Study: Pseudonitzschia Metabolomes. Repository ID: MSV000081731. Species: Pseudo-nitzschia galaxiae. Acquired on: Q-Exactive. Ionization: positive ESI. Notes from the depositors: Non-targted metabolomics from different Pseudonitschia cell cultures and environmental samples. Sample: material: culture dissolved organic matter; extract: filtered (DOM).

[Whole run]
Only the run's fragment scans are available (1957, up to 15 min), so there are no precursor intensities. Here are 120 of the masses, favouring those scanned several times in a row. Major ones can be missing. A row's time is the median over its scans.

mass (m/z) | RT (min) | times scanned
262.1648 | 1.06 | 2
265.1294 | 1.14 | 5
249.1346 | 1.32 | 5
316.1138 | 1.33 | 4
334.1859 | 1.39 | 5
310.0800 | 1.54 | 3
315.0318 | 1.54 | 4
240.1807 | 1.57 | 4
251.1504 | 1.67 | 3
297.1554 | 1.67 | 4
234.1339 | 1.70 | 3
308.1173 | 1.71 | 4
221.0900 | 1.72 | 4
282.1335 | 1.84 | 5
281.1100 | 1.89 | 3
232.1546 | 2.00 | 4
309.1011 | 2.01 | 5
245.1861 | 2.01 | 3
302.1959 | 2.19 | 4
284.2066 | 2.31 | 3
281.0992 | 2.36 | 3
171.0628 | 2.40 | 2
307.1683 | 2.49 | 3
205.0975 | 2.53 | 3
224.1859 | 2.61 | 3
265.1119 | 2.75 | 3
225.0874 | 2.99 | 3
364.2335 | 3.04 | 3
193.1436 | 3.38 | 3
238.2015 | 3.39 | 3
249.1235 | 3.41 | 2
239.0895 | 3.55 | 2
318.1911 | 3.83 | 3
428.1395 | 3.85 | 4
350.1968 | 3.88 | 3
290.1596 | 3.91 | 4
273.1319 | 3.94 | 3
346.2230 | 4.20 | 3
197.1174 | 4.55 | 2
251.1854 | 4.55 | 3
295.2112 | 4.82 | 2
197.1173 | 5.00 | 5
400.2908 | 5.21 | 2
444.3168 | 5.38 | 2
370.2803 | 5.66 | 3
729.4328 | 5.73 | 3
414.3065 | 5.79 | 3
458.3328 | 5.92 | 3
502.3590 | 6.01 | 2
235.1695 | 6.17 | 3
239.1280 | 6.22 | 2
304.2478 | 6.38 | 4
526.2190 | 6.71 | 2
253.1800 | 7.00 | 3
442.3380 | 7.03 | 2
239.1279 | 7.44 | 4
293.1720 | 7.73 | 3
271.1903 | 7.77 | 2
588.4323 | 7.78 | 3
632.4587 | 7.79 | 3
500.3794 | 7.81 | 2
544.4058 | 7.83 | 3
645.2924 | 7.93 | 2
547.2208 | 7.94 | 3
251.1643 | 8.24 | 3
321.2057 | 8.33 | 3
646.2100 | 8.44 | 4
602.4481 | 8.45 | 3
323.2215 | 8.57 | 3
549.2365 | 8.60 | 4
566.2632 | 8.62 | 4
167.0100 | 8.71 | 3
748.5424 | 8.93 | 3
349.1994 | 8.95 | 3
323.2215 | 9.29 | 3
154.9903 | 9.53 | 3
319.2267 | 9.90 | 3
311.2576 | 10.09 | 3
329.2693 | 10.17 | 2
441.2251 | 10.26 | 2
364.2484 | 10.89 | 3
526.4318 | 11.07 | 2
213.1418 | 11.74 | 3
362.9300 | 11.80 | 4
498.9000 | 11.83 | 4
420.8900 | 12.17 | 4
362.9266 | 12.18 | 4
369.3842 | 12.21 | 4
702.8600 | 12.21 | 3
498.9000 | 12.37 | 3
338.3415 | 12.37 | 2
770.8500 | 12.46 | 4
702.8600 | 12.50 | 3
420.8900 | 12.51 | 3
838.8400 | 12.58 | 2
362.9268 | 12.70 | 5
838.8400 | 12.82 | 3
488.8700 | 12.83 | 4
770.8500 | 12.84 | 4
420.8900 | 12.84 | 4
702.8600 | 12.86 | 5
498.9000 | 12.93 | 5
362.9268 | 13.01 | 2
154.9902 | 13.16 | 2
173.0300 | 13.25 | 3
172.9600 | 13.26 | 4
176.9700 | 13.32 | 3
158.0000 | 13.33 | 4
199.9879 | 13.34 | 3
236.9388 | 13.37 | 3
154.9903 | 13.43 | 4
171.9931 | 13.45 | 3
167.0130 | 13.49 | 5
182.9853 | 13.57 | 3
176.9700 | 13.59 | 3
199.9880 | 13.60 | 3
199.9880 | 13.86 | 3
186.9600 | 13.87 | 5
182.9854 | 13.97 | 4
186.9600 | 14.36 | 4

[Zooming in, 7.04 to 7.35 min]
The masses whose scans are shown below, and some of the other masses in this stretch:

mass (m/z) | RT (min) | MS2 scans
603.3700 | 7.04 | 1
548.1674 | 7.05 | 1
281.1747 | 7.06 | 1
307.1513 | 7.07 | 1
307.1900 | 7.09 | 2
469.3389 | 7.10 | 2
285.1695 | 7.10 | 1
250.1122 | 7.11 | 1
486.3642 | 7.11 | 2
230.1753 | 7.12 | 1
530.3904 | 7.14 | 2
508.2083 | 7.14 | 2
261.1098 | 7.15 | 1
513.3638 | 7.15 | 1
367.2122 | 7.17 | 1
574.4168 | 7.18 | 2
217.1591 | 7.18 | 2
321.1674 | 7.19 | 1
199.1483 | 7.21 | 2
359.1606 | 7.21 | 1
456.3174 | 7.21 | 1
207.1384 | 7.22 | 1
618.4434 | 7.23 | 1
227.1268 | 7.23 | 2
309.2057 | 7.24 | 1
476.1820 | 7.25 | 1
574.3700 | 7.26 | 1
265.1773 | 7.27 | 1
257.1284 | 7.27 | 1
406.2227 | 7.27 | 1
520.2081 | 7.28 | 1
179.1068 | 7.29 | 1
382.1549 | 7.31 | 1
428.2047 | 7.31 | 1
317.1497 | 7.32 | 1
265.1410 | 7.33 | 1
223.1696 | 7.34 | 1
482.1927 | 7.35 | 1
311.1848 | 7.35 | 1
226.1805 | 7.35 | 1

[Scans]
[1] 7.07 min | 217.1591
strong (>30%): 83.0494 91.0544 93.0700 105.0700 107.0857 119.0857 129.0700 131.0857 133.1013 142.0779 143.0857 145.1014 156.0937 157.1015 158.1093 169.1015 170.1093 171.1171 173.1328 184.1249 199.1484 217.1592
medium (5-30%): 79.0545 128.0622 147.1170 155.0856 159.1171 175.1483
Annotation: Composition C15H21O+; not identified further. Estimated probability 1.00.
Fragment ions:
  79.0545: C6H7+ loss of C9H14O
  83.0494: C5H7O+ loss of C10H14
  91.0544: C7H7+ loss of C8H14O
  93.0700: C7H9+ loss of C8H12O
  105.0700: C8H9+ loss of C7H12O
  107.0857: C8H11+ loss of C7H10O
  119.0857: C9H11+ loss of C6H10O
  128.0622: C10H8+•
  129.0700: C10H9+ loss of C5H12O
  131.0857: C10H11+ loss of C5H10O
  133.1013: C10H13+ loss of C5H8O
  142.0779: C11H10+•
  143.0857: C11H11+ loss of C4H10O
  145.1014: C11H13+ loss of C4H8O
  147.1170: C11H15+ loss of C4H6O
  155.0856: C12H11+
  156.0937: C12H12+•
  157.1015: C12H13+ loss of C3H8O
  158.1093: C12H14+•
  159.1171: C12H15+ loss of C3H6O
  169.1015: C13H13+
  170.1093: C13H14+•
  171.1171: C13H15+ loss of C2H6O
  173.1328: C13H17+ loss of C2H4O
  175.1483: C13H19+ loss of C2H2O
  184.1249: C14H16+•
  199.1484: C15H19+ loss of H2O
  217.1592: C15H21O+ precursor

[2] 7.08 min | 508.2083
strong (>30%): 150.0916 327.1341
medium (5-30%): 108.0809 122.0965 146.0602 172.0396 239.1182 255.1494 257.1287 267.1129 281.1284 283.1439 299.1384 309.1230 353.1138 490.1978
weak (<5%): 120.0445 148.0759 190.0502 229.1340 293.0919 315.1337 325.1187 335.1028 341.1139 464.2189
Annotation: Likely formula C27H29N3O7 ([M+H]+, ion C27H30N3O7+). Estimated probability 0.96. Likely class: Tetrapyrroles and derivatives.
Fragment ions:
  108.0809: C7H10N+
  120.0445: C7H6NO+
  122.0965: C8H12N+
  146.0602: C9H8NO+
  148.0759: C9H10NO+
  150.0916: C9H12NO+
  172.0396: C10H6NO2+
  190.0502: C10H8NO3+
  229.1340: C14H17N2O+
  239.1182: C15H15N2O+
  255.1494: C16H19N2O+
  257.1287: C15H17N2O2+
  267.1129: C16H15N2O2+
  281.1284: C17H17N2O2+
  283.1439: C17H19N2O2+
  299.1384: C17H19N2O3+
  309.1230: C18H17N2O3+ loss of C9H13NO4
  325.1187: C18H17N2O4+ loss of C9H13NO3
  327.1341: C18H19N2O4+ loss of C9H11NO3
  341.1139: C18H17N2O5+ loss of C9H13NO2
  353.1138: C19H17N2O5+ loss of C8H13NO2
  490.1978: C27H28N3O6+ loss of H2O

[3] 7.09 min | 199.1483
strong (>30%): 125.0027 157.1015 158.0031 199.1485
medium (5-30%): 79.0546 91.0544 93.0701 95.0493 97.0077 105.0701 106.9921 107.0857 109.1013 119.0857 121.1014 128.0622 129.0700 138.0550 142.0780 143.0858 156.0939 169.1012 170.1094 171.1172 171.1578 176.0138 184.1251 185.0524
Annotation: Composition C15H19+; not identified further. Estimated probability 0.95.
Fragment ions:
  79.0546: C6H7+ loss of C9H12
  91.0544: C7H7+ loss of C8H12
  93.0701: C7H9+ loss of C8H10
  105.0701: C8H9+ loss of C7H10
  107.0857: C8H11+ loss of C7H8
  109.1013: C8H13+ loss of C7H6
  119.0857: C9H11+ loss of C6H8
  121.1014: C9H13+ loss of C6H6
  128.0622: C10H8+•
  129.0700: C10H9+ loss of C5H10
  142.0780: C11H10+•
  143.0858: C11H11+ loss of C4H8
  156.0939: C12H12+•
  157.1015: C12H13+ loss of C3H6
  169.1012: C13H13+ loss of C2H6
  170.1094: C13H14+•
  171.1172: C13H15+ loss of C2H4
  184.1251: C14H16+•
  199.1485: C15H19+ precursor

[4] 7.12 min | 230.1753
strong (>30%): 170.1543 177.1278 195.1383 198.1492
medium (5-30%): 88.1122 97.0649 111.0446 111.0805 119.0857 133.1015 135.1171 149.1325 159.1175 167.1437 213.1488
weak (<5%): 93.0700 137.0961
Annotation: Composition C12H24NO3+; not identified further. Estimated probability 1.00.
Fragment ions:
  88.1122: C5H14N+ loss of C7H10O3
  93.0700: C7H9+
  97.0649: C6H9O+ loss of C6H15NO2
  111.0446: C6H7O2+
  111.0805: C7H11O+ loss of C5H13NO2
  119.0857: C9H11+
  133.1015: C10H13+
  135.1171: C10H15+
  137.0961: C9H13O+
  149.1325: C11H17+
  159.1175: C12H15+
  167.1437: C11H19O+ loss of CH5NO2
  170.1543: C10H20NO+ loss of C2H4O2
  177.1278: C12H17O+ loss of 2 H2O + NH3
  195.1383: C12H19O2+ loss of H2O + NH3
  198.1492: C11H20NO2+ loss of CH4O
  213.1488: C12H21O3+ loss of NH3

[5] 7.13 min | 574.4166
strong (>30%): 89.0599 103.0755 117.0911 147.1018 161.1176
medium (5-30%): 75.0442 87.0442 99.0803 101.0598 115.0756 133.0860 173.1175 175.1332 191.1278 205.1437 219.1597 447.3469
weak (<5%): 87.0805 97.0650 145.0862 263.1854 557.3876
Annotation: Likely formula C27H56O11 ([M+NH4]+, ion C27H60NO11+). Estimated probability 0.97. Likely class: Organooxygen compounds.
Fragment ions:
  75.0442: C3H7O2+
  87.0442: C4H7O2+
  89.0599: C4H9O2+
  99.0803: C6H11O+
  101.0598: C5H9O2+
  103.0755: C5H11O2+
  115.0756: C6H11O2+
  117.0911: C6H13O2+
  133.0860: C6H13O3+
  147.1018: C7H15O3+
  161.1176: C8H17O3+
  173.1175: C9H17O3+
  175.1332: C9H19O3+
  191.1278: C9H19O4+
  205.1437: C10H21O4+
  219.1597: C11H23O4+
  263.1854: C13H27O5+

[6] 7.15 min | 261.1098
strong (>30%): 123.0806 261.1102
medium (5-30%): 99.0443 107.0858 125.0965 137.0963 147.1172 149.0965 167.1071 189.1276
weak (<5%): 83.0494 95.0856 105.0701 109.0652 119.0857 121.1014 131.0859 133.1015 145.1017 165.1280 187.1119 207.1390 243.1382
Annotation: Likely formula C13H18O4 ([M+Na]+, ion C13H18NaO4+). Estimated probability 0.82.
Fragment ions:
  83.0494: C5H7O+ loss of C8H11NaO3
  95.0856: C7H11+ loss of C6H7NaO4
  99.0443: C5H7O2+ loss of C8H11NaO2
  105.0701: C8H9+ loss of C5H9NaO4
  107.0858: C8H11+ loss of C5H7NaO4
  109.0652: C7H9O+ loss of C6H9NaO3
  119.0857: C9H11+ loss of C4H7NaO4
  121.1014: C9H13+ loss of C4H5NaO4
  123.0806: C8H11O+ loss of C5H7NaO3
  125.0965: C8H13O+ loss of C5H5NaO3
  131.0859: C10H11+ loss of C3H7NaO4
  133.1015: C10H13+ loss of C3H5NaO4
  137.0963: C9H13O+ loss of C4H5NaO3
  145.1017: C11H13+ loss of C2H5NaO4
  147.1172: C11H15+ loss of C2H3NaO4
  149.0965: C10H13O+ loss of C3H5NaO3
  165.1280: C11H17O+ loss of C2HNaO3
  167.1071: C10H15O2+ loss of C3H3NaO2
  187.1119: C13H15O+
  261.1102: C13H18NaO4+ precursor

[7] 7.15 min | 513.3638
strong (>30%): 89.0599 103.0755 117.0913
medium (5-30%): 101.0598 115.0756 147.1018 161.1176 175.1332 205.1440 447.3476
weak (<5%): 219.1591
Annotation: Likely formula C25H52O10 ([M+H]+, ion C25H53O10+). Estimated probability 0.95.
Fragment ions:
  89.0599: C4H9O2+
  101.0598: C5H9O2+
  103.0755: C5H11O2+
  115.0756: C6H11O2+
  117.0913: C6H13O2+
  147.1018: C7H15O3+
  161.1176: C8H17O3+
  175.1332: C9H19O3+
  205.1440: C10H21O4+

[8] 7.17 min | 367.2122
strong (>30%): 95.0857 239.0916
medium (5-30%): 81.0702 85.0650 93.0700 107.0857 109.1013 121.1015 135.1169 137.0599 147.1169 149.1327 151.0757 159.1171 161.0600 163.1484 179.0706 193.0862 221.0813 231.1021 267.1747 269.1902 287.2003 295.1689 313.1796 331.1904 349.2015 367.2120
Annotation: Best ion formula, uncertain: C20H31O6+. Estimated probability 0.82.
Fragment ions:
  81.0702: C6H9+
  85.0650: C5H9O+
  93.0700: C7H9+
  95.0857: C7H11+
  107.0857: C8H11+
  109.1013: C8H13+
  121.1015: C9H13+
  135.1169: C10H15+
  137.0599: C8H9O2+
  147.1169: C11H15+
  149.1327: C11H17+
  151.0757: C9H11O2+
  159.1171: C12H15+
  161.0600: C10H9O2+
  163.1484: C12H19+
  179.0706: C10H11O3+ loss of C10H20O3
  193.0862: C11H13O3+ loss of C9H18O3
  221.0813: C12H13O4+ loss of C8H18O2
  239.0916: C12H15O5+ loss of C8H16O
  267.1747: C19H23O+
  269.1902: C19H25O+
  287.2003: C19H27O2+ loss of CH4O4
  295.1689: C20H23O2+
  313.1796: C20H25O3+ loss of 3 H2O
  331.1904: C20H27O4+ loss of 2 H2O
  349.2015: C20H29O5+ loss of H2O
  367.2120: C20H31O6+ precursor

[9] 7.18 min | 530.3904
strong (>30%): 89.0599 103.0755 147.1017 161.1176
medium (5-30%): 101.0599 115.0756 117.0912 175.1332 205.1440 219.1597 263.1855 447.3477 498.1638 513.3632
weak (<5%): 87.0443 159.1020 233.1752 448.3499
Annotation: Comes out with scan 7, and together they fit one molecule, C25H52O10, as [M+H]+ there and [M+NH4]+ here. That would make the ion C25H56NO10+.
Fragment ions:
  89.0599: C4H9O2+
  101.0599: C5H9O2+
  103.0755: C5H11O2+
  115.0756: C6H11O2+
  117.0912: C6H13O2+
  147.1017: C7H15O3+
  161.1176: C8H17O3+
  175.1332: C9H19O3+
  205.1440: C10H21O4+
  219.1597: C11H23O4+
  263.1855: C13H27O5+
  513.3632: C25H53O10+ loss of NH3

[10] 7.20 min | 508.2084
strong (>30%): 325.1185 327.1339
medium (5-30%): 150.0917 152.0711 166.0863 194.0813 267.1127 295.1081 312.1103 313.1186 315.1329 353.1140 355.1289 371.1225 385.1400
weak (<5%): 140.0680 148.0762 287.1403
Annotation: Best ion formula, uncertain: C27H30N3O7+. Estimated probability 0.64.
Fragment ions:
  150.0917: C9H12NO+
  152.0711: C8H10NO2+
  166.0863: C9H12NO2+
  194.0813: C10H12NO3+
  267.1127: C16H15N2O2+
  295.1081: C17H15N2O3+
  313.1186: C17H17N2O4+ loss of C10H13NO3
  315.1329: C17H19N2O4+ loss of C10H11NO3
  325.1185: C18H17N2O4+ loss of C9H13NO3
  327.1339: C18H19N2O4+ loss of C9H11NO3
  353.1140: C19H17N2O5+ loss of C8H13NO2
  355.1289: C19H19N2O5+ loss of C8H11NO2
  371.1225: C19H19N2O6+ loss of C8H11NO
  385.1400: C20H21N2O6+ loss of C7H9NO

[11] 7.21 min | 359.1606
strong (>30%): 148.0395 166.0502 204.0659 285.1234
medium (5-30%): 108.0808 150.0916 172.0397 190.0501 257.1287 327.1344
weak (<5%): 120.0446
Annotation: Likely formula C19H22N2O5 ([M+H]+, ion C19H23N2O5+). Estimated probability 0.93.
Fragment ions:
  108.0808: C7H10N+
  148.0395: C8H6NO2+
  150.0916: C9H12NO+
  166.0502: C8H8NO3+ loss of C11H15NO2
  172.0397: C10H6NO2+ loss of C9H17NO3
  190.0501: C10H8NO3+ loss of C9H15NO2
  204.0659: C11H10NO3+ loss of C8H13NO2
  257.1287: C15H17N2O2+ loss of C4H6O3
  285.1234: C16H17N2O3+ loss of C3H6O2
  327.1344: C18H19N2O4+ loss of CH4O

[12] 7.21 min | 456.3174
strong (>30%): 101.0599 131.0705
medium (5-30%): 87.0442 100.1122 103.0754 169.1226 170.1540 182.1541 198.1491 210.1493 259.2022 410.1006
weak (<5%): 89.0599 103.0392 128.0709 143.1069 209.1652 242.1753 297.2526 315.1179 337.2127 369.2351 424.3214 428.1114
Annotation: Best ion formula, uncertain: C21H46NO9+. This scan alone may not settle the call. Estimated probability 0.88.
Fragment ions:
  87.0442: C4H7O2+
  101.0599: C5H9O2+
  103.0754: C5H11O2+
  131.0705: C6H11O3+
  169.1226: C10H17O2+
  170.1540: C10H20NO+
  182.1541: C11H20NO+
  198.1491: C11H20NO2+
  210.1493: C12H20NO2+
  242.1753: C13H24NO3+

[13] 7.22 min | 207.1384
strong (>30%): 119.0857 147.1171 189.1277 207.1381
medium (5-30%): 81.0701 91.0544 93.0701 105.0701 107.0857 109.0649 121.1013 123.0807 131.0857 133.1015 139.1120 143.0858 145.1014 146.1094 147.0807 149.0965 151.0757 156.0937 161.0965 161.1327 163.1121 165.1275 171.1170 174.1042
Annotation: Composition C13H19O2+; not identified further. Estimated probability 1.00.
Fragment ions:
  81.0701: C6H9+ loss of C7H10O2
  91.0544: C7H7+ loss of C6H12O2
  93.0701: C7H9+ loss of C6H10O2
  105.0701: C8H9+ loss of C5H10O2
  107.0857: C8H11+ loss of C5H8O2
  109.0649: C7H9O+ loss of C6H10O
  119.0857: C9H11+ loss of C4H8O2
  121.1013: C9H13+ loss of C4H6O2
  123.0807: C8H11O+ loss of C5H8O
  131.0857: C10H11+ loss of C3H8O2
  133.1015: C10H13+ loss of C3H6O2
  139.1120: C9H15O+ loss of C4H4O
  143.0858: C11H11+
  145.1014: C11H13+ loss of C2H6O2
  147.0807: C10H11O+ loss of C3H8O
  147.1171: C11H15+ loss of C2H4O2
  149.0965: C10H13O+ loss of C3H6O
  151.0757: C9H11O2+ loss of C4H8
  156.0937: C12H12+•
  161.0965: C11H13O+ loss of C2H6O
  161.1327: C12H17+ loss of CH2O2
  163.1121: C11H15O+ loss of C2H4O
  165.1275: C11H17O+ loss of C2H2O
  171.1170: C13H15+ loss of 2 H2O
  174.1042: C12H14O+•
  189.1277: C13H17O+ loss of H2O
  207.1381: C13H19O2+ precursor

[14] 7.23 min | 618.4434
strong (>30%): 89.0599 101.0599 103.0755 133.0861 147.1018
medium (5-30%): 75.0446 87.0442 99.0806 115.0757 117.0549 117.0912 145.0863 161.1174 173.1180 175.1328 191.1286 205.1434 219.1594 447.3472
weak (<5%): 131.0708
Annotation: Likely formula C29H60O12 ([M+NH4]+, ion C29H64NO12+). Estimated probability 0.81. Likely class: Organooxygen compounds.
Fragment ions:
  75.0446: C3H7O2+
  87.0442: C4H7O2+
  89.0599: C4H9O2+
  99.0806: C6H11O+
  101.0599: C5H9O2+
  103.0755: C5H11O2+
  115.0757: C6H11O2+
  117.0549: C5H9O3+
  117.0912: C6H13O2+
  133.0861: C6H13O3+
  145.0863: C7H13O3+
  147.1018: C7H15O3+
  161.1174: C8H17O3+
  173.1180: C9H17O3+
  175.1328: C9H19O3+
  191.1286: C9H19O4+
  205.1434: C10H21O4+
  219.1594: C11H23O4+

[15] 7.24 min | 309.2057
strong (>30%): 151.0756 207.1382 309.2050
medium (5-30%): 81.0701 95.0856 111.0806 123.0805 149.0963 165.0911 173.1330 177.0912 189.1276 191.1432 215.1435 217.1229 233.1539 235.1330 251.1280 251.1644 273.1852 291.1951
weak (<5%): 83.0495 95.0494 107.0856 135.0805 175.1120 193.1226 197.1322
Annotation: Composition C18H29O4+; not identified further. This scan alone may not settle the call. Estimated probability 0.95.
Fragment ions:
  81.0701: C6H9+
  83.0495: C5H7O+
  95.0494: C6H7O+
  95.0856: C7H11+
  107.0856: C8H11+
  111.0806: C7H11O+ loss of C11H18O3
  123.0805: C8H11O+ loss of C10H18O3
  135.0805: C9H11O+ loss of C9H18O3
  149.0963: C10H13O+ loss of C8H16O3
  151.0756: C9H11O2+ loss of C9H18O2
  165.0911: C10H13O2+ loss of C8H16O2
  173.1330: C13H17+ loss of C5H12O4
  175.1120: C12H15O+ loss of C6H14O3
  177.0912: C11H13O2+ loss of C7H16O2
  189.1276: C13H17O+ loss of C5H12O3
  191.1432: C13H19O+ loss of C5H10O3
  193.1226: C12H17O2+ loss of C6H12O2
  197.1322: C15H17+
  207.1382: C13H19O2+ loss of C5H10O2
  215.1435: C15H19O+
  233.1539: C15H21O2+ loss of C3H8O2
  235.1330: C14H19O3+ loss of C4H10O
  251.1280: C14H19O4+ loss of C4H10
  251.1644: C15H23O3+ loss of C3H6O
  273.1852: C18H25O2+ loss of 2 H2O
  291.1951: C18H27O3+ loss of H2O
  309.2050: C18H29O4+ precursor

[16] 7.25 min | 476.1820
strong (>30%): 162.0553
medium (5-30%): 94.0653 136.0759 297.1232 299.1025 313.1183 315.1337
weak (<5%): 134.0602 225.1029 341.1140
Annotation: Best ion formula, uncertain: C26H26N3O6+. Estimated probability 0.53.
Fragment ions:
  94.0653: C6H8N+
  134.0602: C8H8NO+
  136.0759: C8H10NO+
  162.0553: C9H8NO2+
  297.1232: C17H17N2O3+ loss of C9H9NO3
  299.1025: C16H15N2O4+ loss of C10H11NO2
  313.1183: C17H17N2O4+ loss of C9H9NO2
  315.1337: C17H19N2O4+ loss of C9H7NO2
  341.1140: C18H17N2O5+ loss of C8H9NO

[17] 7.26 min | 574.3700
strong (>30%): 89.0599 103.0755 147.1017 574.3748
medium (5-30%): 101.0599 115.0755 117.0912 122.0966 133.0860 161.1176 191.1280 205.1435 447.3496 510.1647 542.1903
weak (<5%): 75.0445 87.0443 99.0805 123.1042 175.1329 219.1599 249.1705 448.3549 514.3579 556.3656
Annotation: Low-mass fragments fit 161.1176 C8H17O3+, 147.1017 C7H15O3+, 133.0860 C6H13O3+, 122.0966 C8H12N+, 117.0912 C6H13O2+, 115.0755 C6H11O2+, 103.0755 C5H11O2+, 101.0599 C5H9O2+, 89.0599 C4H9O2+, 87.0443 C4H7O2+. Commonly read as 133.0860 (polyethylene glycol unit), 89.0599 (polyethylene glycol unit), though other structures fit. Tentative formulas, best first: C28H52N3O9+, score 0.49. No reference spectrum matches.

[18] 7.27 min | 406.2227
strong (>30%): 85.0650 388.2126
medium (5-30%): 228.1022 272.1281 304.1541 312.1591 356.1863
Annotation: Likely formula C22H31NO6 ([M+H]+, ion C22H32NO6+). Estimated probability 0.78.
Fragment ions:
  85.0650: C5H9O+
  228.1022: C14H14NO2+ loss of C8H18O4
  272.1281: C16H18NO3+ loss of C6H14O3
  304.1541: C17H22NO4+ loss of C5H10O2
  312.1591: C19H22NO3+
  356.1863: C21H26NO4+
  388.2126: C22H30NO5+ loss of H2O

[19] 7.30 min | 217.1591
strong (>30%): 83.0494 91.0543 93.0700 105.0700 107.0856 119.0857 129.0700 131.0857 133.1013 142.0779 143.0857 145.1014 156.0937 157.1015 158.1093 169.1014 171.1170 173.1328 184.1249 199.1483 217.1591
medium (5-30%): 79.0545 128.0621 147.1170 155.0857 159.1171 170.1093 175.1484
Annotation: Composition C15H21O+; not identified further. Estimated probability 1.00.
Fragment ions:
  79.0545: C6H7+ loss of C9H14O
  83.0494: C5H7O+ loss of C10H14
  91.0543: C7H7+ loss of C8H14O
  93.0700: C7H9+ loss of C8H12O
  105.0700: C8H9+ loss of C7H12O
  107.0856: C8H11+ loss of C7H10O
  119.0857: C9H11+ loss of C6H10O
  128.0621: C10H8+•
  129.0700: C10H9+ loss of C5H12O
  131.0857: C10H11+ loss of C5H10O
  133.1013: C10H13+ loss of C5H8O
  142.0779: C11H10+•
  143.0857: C11H11+ loss of C4H10O
  145.1014: C11H13+ loss of C4H8O
  147.1170: C11H15+ loss of C4H6O
  155.0857: C12H11+
  156.0937: C12H12+•
  157.1015: C12H13+ loss of C3H8O
  158.1093: C12H14+•
  159.1171: C12H15+ loss of C3H6O
  169.1014: C13H13+
  170.1093: C13H14+•
  171.1170: C13H15+ loss of C2H6O
  173.1328: C13H17+ loss of C2H4O
  175.1484: C13H19+ loss of C2H2O
  184.1249: C14H16+•
  199.1483: C15H19+ loss of H2O
  217.1591: C15H21O+ precursor

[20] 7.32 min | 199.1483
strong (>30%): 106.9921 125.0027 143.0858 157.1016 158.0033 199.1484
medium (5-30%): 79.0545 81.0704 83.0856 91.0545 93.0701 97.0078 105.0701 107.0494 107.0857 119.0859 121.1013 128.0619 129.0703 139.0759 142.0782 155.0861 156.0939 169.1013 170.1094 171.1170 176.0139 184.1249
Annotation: Composition C15H19+; not identified further. Estimated probability 0.95.
Fragment ions:
  79.0545: C6H7+ loss of C9H12
  81.0704: C6H9+ loss of C9H10
  83.0856: C6H11+ loss of C9H8
  91.0545: C7H7+ loss of C8H12
  93.0701: C7H9+ loss of C8H10
  105.0701: C8H9+ loss of C7H10
  107.0857: C8H11+ loss of C7H8
  119.0859: C9H11+ loss of C6H8
  121.1013: C9H13+ loss of C6H6
  129.0703: C10H9+ loss of C5H10
  142.0782: C11H10+•
  143.0858: C11H11+ loss of C4H8
  155.0861: C12H11+ loss of C3H8
  156.0939: C12H12+•
  157.1016: C12H13+ loss of C3H6
  169.1013: C13H13+ loss of C2H6
  171.1170: C13H15+ loss of C2H4
  184.1249: C14H16+•
  199.1484: C15H19+ precursor

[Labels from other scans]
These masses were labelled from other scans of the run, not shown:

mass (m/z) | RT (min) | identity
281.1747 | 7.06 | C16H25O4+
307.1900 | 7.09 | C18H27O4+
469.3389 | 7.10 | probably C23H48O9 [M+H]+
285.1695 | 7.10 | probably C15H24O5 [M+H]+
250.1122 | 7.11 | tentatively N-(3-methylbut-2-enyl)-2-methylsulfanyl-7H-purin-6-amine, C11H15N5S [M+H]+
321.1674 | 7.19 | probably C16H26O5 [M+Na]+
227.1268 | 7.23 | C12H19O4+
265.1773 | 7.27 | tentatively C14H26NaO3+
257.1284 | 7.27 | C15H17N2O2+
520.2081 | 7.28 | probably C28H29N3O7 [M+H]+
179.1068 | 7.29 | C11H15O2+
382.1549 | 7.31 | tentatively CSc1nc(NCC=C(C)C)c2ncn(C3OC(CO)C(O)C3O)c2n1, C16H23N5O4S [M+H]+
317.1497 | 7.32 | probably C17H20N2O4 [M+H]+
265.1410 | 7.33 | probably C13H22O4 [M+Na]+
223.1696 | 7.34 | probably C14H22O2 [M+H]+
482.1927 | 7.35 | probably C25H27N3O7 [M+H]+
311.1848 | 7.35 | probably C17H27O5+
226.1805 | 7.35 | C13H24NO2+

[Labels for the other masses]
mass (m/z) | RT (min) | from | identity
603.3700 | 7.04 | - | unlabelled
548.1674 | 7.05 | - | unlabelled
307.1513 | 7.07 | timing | probably [M+Na]+ of the molecule that gives 285.1695 (C15H24O5)
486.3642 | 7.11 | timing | probably [M+NH4]+ of the molecule that gives 469.3389 (C23H48O9)
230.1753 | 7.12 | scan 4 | C12H24NO3+
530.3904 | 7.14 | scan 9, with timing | probably [M+NH4]+ of the molecule that gives 513.3638 (C25H52O10)
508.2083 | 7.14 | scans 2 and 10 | probably C27H29N3O7 [M+H]+
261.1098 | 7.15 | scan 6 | probably C13H18O4 [M+Na]+
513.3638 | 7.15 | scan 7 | probably C25H52O10 [M+H]+
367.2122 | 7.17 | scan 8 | tentatively C20H31O6+
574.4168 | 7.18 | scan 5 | probably C27H56O11 [M+NH4]+, in a PEG-type series, so probably a contaminant
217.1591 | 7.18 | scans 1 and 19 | C15H21O+
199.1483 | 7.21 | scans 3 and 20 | C15H19+
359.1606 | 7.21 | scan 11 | probably C19H22N2O5 [M+H]+
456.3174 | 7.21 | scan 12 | tentatively C21H46NO9+
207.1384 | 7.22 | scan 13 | C13H19O2+
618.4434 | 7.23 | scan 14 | probably C29H60O12 [M+NH4]+, in a PEG-type series, so probably a contaminant
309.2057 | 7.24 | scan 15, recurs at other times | probably C18H29O4+ (perhaps background, or a peak's tail)
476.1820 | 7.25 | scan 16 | tentatively C26H26N3O6+
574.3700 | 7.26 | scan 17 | unlabelled
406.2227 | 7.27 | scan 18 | probably C22H31NO6 [M+H]+
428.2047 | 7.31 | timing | probably [M+Na]+ of the molecule that gives 406.2227 (C22H31NO6)

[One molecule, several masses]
- At 7.10 min, 2 masses probably come from one molecule, C23H48O9: 469.3389 [M+H]+ and 486.3642 [M+NH4]+.
- At 7.10 min, 2 masses probably come from one molecule, C15H24O5: 285.1695 [M+H]+ and 307.1513 [M+Na]+.
- At 7.15 min, 2 masses probably come from one molecule, C25H52O10: 513.3638 [M+H]+ and 530.3904 [M+NH4]+.
- At 7.27 min, 2 masses probably come from one molecule, C22H31NO6: 406.2227 [M+H]+ and 428.2047 [M+Na]+.